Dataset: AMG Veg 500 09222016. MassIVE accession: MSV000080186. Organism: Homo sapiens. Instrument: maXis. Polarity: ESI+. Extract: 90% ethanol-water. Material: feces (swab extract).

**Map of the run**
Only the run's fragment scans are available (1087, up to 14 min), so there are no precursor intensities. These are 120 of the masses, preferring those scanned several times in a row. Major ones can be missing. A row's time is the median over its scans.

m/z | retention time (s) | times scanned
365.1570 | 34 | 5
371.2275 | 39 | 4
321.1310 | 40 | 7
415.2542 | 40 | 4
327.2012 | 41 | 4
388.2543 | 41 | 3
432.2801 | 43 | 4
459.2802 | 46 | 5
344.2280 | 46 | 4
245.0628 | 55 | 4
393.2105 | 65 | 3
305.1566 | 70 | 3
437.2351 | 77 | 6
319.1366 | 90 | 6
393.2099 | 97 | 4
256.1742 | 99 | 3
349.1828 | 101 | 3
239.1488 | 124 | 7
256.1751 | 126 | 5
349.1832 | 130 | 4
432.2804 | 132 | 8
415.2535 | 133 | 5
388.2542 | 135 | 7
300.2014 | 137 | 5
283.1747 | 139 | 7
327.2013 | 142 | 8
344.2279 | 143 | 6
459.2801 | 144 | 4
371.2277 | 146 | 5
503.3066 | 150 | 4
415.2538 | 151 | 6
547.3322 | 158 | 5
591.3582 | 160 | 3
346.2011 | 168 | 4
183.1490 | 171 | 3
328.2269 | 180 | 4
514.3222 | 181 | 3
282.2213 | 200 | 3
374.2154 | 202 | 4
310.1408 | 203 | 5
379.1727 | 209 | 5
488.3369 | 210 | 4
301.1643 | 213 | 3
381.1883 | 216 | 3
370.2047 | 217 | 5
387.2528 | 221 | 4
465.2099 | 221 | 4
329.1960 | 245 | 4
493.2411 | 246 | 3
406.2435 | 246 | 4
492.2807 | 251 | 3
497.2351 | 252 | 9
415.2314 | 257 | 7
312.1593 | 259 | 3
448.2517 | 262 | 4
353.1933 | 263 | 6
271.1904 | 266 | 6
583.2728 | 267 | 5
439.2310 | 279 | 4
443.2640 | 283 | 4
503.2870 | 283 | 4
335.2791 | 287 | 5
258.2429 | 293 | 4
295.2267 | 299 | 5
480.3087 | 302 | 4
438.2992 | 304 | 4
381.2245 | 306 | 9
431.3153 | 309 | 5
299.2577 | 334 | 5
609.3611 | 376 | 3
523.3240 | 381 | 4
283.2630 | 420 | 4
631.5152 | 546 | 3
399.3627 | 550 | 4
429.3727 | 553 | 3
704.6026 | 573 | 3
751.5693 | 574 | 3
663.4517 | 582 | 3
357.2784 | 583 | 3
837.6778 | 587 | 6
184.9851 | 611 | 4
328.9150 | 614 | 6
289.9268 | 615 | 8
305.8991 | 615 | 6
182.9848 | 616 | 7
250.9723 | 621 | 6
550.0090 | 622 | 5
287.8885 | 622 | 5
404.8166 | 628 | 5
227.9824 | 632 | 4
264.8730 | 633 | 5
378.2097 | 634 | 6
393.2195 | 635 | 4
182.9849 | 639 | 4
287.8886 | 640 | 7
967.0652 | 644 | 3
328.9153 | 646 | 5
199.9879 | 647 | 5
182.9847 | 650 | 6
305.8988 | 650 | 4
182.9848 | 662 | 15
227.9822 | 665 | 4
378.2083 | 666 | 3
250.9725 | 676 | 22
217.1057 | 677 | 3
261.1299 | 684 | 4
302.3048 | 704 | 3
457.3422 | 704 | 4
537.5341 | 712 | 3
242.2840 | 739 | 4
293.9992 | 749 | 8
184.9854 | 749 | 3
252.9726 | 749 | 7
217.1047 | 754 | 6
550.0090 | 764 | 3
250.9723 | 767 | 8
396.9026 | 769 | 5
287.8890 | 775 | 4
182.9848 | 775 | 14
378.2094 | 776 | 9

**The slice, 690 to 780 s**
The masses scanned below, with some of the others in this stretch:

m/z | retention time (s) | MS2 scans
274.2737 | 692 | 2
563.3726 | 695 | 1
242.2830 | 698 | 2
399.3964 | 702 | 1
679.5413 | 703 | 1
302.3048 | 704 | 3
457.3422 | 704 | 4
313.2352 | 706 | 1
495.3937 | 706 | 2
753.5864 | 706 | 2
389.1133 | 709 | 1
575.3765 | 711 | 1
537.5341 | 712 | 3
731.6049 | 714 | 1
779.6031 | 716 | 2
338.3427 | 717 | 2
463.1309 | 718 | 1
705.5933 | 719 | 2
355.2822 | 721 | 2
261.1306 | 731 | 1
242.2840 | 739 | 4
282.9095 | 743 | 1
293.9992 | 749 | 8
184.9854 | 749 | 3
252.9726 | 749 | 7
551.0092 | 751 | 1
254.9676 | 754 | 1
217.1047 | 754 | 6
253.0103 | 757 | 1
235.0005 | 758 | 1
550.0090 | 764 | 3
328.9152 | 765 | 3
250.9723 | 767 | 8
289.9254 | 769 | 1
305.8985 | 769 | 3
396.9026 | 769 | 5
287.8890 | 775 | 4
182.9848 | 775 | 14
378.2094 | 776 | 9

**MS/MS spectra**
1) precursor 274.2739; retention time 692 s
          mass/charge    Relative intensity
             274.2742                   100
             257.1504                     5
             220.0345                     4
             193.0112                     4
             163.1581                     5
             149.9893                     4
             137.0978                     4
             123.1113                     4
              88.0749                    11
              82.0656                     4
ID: Ion formula C16H36NO2+; adduct and structure open.

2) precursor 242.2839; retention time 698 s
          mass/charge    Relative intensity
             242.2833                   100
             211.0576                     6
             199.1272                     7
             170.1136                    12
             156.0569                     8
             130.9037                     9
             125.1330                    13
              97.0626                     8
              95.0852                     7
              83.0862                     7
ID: Ion formula probably C16H36N+.

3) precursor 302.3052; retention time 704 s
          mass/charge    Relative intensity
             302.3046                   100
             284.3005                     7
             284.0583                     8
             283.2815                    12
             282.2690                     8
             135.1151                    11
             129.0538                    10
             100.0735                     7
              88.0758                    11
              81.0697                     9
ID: Ion formula C18H40NO2+; adduct and structure open.

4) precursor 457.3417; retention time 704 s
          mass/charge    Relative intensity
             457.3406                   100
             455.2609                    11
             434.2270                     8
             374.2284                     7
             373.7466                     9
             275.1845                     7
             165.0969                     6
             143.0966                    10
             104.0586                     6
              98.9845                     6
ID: Ion formula probably C24H51NaO4P+. This ion alone may not settle the call.

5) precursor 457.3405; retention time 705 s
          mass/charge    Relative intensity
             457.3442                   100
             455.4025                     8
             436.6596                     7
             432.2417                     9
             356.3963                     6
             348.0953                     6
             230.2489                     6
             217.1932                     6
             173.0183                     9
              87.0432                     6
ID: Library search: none. No formula scored well. By mass alone: 87.0432 C4H7O2+.

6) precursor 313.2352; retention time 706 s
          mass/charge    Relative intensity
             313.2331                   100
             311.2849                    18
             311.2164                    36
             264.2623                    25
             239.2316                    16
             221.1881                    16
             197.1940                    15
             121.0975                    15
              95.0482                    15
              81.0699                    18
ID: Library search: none. No formula scored well. By mass alone: 81.0699 C6H9+.

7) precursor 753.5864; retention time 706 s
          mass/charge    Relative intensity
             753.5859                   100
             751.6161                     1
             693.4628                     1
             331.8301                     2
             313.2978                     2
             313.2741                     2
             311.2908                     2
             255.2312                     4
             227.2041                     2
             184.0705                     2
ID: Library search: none. No formula scored well.

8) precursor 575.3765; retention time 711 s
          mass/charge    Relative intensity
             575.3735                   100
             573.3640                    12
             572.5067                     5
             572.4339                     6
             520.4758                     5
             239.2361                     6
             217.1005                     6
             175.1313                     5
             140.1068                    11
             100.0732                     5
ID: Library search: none. No formula scored well. By mass alone: 140.1068 C8H14NO+.

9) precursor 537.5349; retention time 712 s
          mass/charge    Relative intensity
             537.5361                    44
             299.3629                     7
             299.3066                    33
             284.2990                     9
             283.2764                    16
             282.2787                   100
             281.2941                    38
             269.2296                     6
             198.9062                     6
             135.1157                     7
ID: Tentatively N-[2-(hexadecanoylamino)ethyl]hexadecanamide, CCCCCCCCCCCCCCCC(=O)NCCNC(=O)CCCCCCCCCCCCCCC or a related isomer (C34H68N2O2, [M+H]+). A better scan would help confirm this. Estimated probability 0.67.
Fragment ions:
- 135.1157 C10H15+
- 281.2941 C18H37N2+
- 282.2787 C18H36NO+
- 537.5361 precursor

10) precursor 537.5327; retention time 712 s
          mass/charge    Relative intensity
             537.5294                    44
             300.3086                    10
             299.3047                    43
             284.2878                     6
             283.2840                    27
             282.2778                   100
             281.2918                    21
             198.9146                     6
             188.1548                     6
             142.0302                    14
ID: Tentatively N-[2-(hexadecanoylamino)ethyl]hexadecanamide, CCCCCCCCCCCCCCCC(=O)NCCNC(=O)CCCCCCCCCCCCCCC or a related isomer (C34H68N2O2, [M+H]+). A better scan would help confirm this. Estimated probability 0.65.
Fragment ions:
- 282.2778 C18H36NO+
- 299.3047 C18H39N2O+
- 537.5294 precursor

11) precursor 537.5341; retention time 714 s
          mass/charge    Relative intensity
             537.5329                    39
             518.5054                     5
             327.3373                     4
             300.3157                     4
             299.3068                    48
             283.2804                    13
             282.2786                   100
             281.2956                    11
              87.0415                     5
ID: Tentatively N-[2-(hexadecanoylamino)ethyl]hexadecanamide, CCCCCCCCCCCCCCCC(=O)NCCNC(=O)CCCCCCCCCCCCCCC or a related isomer (C34H68N2O2, [M+H]+). Estimated probability 0.51. Likely class: Fatty Acyls.
Fragment ions:
- 282.2786 C18H36NO+
- 537.5329 precursor
Chance of each structure for C34H68N2O2 [M+H]+:
- N-[2-(hexadecanoylamino)ethyl]hexadecanamide, CCCCCCCCCCCCCCCC(=O)NCCNC(=O)CCCCCCCCCCCCCCC, p=40%
- none of these, p=60%

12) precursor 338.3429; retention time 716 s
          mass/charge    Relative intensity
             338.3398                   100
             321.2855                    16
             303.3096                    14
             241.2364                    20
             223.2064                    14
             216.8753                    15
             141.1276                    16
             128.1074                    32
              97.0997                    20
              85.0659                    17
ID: Ion formula probably C22H44NO+. A better scan would help confirm this.

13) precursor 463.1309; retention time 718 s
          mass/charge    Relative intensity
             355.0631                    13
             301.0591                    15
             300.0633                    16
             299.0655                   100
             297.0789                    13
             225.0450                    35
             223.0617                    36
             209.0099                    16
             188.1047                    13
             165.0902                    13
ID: Likely siloxane background ion. Estimated probability 0.57.

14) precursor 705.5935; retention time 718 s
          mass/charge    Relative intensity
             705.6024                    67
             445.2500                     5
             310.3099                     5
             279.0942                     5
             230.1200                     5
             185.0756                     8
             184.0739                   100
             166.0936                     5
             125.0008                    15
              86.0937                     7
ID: sphingomyelin; SM 34:0;O2; C39H81N2O6P; [M+H]+. Sum composition; the individual chains are not resolved.
Fragment ions:
- 310.3099 C20H40NO+

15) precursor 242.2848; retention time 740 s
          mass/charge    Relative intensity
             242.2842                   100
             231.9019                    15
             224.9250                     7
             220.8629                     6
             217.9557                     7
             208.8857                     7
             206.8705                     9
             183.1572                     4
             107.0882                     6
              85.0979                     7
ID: Ion formula C16H36N+; adduct and structure open. A better scan would help confirm this.

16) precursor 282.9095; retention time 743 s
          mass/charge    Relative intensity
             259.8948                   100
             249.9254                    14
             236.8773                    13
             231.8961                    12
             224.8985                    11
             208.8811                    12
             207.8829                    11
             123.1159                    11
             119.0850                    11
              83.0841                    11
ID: Likely inorganic or metal-containing ion. Estimated probability 0.65.

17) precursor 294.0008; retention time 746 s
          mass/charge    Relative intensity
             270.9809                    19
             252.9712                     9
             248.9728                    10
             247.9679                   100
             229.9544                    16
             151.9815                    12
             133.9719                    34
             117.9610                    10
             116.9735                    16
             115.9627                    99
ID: Likely inorganic or metal-containing ion. Estimated probability 0.80.

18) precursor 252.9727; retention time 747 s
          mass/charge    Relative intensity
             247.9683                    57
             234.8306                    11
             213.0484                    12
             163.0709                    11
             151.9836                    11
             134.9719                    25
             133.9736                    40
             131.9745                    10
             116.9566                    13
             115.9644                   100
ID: Likely inorganic or metal-containing ion. Estimated probability 0.80.

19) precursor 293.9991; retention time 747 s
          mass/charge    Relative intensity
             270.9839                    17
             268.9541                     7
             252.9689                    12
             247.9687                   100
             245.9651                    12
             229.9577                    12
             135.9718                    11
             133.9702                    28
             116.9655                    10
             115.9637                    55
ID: Likely inorganic or metal-containing ion. Estimated probability 0.80.

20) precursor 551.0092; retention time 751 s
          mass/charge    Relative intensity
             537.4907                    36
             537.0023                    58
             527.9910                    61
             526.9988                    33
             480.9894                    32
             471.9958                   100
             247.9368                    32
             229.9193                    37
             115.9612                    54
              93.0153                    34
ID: Likely inorganic or metal-containing ion. Estimated probability 0.65.

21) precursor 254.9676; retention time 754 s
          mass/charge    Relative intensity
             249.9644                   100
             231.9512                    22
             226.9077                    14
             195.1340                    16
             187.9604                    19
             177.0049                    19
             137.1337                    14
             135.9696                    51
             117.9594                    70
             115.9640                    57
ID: Likely inorganic or metal-containing ion. Estimated probability 0.65.

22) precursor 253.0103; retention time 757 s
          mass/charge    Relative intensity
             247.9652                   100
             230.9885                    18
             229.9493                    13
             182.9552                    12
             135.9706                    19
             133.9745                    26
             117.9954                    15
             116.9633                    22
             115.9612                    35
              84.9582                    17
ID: Likely inorganic or metal-containing ion. Estimated probability 0.65.

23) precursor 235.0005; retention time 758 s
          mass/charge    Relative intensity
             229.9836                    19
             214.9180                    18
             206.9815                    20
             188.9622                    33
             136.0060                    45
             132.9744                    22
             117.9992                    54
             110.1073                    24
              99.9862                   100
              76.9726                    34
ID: Likely inorganic or metal-containing ion. Estimated probability 0.65.

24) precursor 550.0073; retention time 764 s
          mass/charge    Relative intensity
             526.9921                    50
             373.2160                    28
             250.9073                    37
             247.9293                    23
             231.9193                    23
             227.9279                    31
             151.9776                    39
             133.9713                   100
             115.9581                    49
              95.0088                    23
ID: Likely inorganic or metal-containing ion. Estimated probability 0.65.

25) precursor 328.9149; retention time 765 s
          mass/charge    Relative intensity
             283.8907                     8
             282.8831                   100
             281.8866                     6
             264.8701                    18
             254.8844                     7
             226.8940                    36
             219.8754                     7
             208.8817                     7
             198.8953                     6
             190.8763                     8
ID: Likely inorganic or metal-containing ion. Estimated probability 0.80.

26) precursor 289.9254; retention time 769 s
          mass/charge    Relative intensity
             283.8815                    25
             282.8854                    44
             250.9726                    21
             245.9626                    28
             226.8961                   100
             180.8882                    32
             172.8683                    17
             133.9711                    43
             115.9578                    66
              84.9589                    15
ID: Likely inorganic or metal-containing ion. Estimated probability 0.65.

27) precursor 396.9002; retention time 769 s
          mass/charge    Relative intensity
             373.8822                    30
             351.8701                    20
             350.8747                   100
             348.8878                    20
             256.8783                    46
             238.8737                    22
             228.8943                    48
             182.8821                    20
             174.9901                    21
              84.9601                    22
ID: Likely inorganic or metal-containing ion. Estimated probability 0.65.

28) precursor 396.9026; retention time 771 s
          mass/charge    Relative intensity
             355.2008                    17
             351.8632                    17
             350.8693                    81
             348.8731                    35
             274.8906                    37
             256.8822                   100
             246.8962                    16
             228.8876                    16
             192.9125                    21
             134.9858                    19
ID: Likely inorganic or metal-containing ion. Estimated probability 0.65.

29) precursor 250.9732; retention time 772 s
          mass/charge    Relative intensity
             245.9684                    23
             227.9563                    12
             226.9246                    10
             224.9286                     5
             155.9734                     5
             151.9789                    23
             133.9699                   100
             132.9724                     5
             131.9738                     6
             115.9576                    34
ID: Likely inorganic or metal-containing ion. Estimated probability 0.80.

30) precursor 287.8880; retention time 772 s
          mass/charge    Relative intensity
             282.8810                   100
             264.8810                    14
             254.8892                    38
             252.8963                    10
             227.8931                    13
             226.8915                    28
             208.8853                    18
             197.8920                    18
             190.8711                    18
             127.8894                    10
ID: Likely inorganic or metal-containing ion. Estimated probability 0.65.

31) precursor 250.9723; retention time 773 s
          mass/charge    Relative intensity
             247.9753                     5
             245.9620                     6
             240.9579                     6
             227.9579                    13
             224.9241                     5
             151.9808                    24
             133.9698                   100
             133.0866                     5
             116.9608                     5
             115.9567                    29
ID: Likely inorganic or metal-containing ion. Estimated probability 0.80.

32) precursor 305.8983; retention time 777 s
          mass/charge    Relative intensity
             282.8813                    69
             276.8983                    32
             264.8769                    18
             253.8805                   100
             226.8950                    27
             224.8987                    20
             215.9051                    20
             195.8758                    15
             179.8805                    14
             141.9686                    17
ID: Likely inorganic or metal-containing ion. Estimated probability 0.65.

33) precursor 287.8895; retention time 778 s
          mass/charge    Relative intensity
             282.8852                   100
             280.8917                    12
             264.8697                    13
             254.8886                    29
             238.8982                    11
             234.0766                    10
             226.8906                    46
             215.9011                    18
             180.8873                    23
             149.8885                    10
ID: Likely inorganic or metal-containing ion. Estimated probability 0.65.

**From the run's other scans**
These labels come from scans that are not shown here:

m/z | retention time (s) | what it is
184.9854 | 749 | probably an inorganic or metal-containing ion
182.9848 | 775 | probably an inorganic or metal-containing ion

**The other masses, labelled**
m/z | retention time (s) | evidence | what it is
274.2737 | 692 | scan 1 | probably C16H36NO2+
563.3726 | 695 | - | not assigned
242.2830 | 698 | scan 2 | tentatively C16H36N+
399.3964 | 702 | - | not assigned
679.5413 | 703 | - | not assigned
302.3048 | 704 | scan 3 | probably C18H40NO2+
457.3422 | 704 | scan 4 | tentatively C24H51NaO4P+
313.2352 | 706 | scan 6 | not assigned
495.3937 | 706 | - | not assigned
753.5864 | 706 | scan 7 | not assigned
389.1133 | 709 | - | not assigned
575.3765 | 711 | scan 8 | not assigned
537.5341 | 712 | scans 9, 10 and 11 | tentatively N-[2-(hexadecanoylamino)ethyl]hexadecanamide or an isomer, C34H68N2O2 [M+H]+, usually a lab contaminant
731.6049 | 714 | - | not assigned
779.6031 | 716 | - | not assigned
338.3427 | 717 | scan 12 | tentatively C22H44NO+
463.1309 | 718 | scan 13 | probably a siloxane background ion
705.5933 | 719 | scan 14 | SM 34:0;O2, C39H81N2O6P [M+H]+
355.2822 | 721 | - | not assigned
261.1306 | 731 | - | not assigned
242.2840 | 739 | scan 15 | probably C16H36N+
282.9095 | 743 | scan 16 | probably an inorganic or metal-containing ion
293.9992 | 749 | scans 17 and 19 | probably an inorganic or metal-containing ion
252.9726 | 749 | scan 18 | probably an inorganic or metal-containing ion
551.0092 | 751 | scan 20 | probably an inorganic or metal-containing ion
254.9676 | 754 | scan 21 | probably an inorganic or metal-containing ion
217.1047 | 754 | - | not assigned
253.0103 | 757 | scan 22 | probably an inorganic or metal-containing ion
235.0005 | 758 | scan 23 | probably an inorganic or metal-containing ion
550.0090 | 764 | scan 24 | probably an inorganic or metal-containing ion
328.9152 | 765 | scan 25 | probably an inorganic or metal-containing ion
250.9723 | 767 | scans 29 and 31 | probably an inorganic or metal-containing ion
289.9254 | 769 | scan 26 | probably an inorganic or metal-containing ion
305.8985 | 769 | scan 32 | probably an inorganic or metal-containing ion
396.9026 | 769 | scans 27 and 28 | probably an inorganic or metal-containing ion
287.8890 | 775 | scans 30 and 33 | probably an inorganic or metal-containing ion
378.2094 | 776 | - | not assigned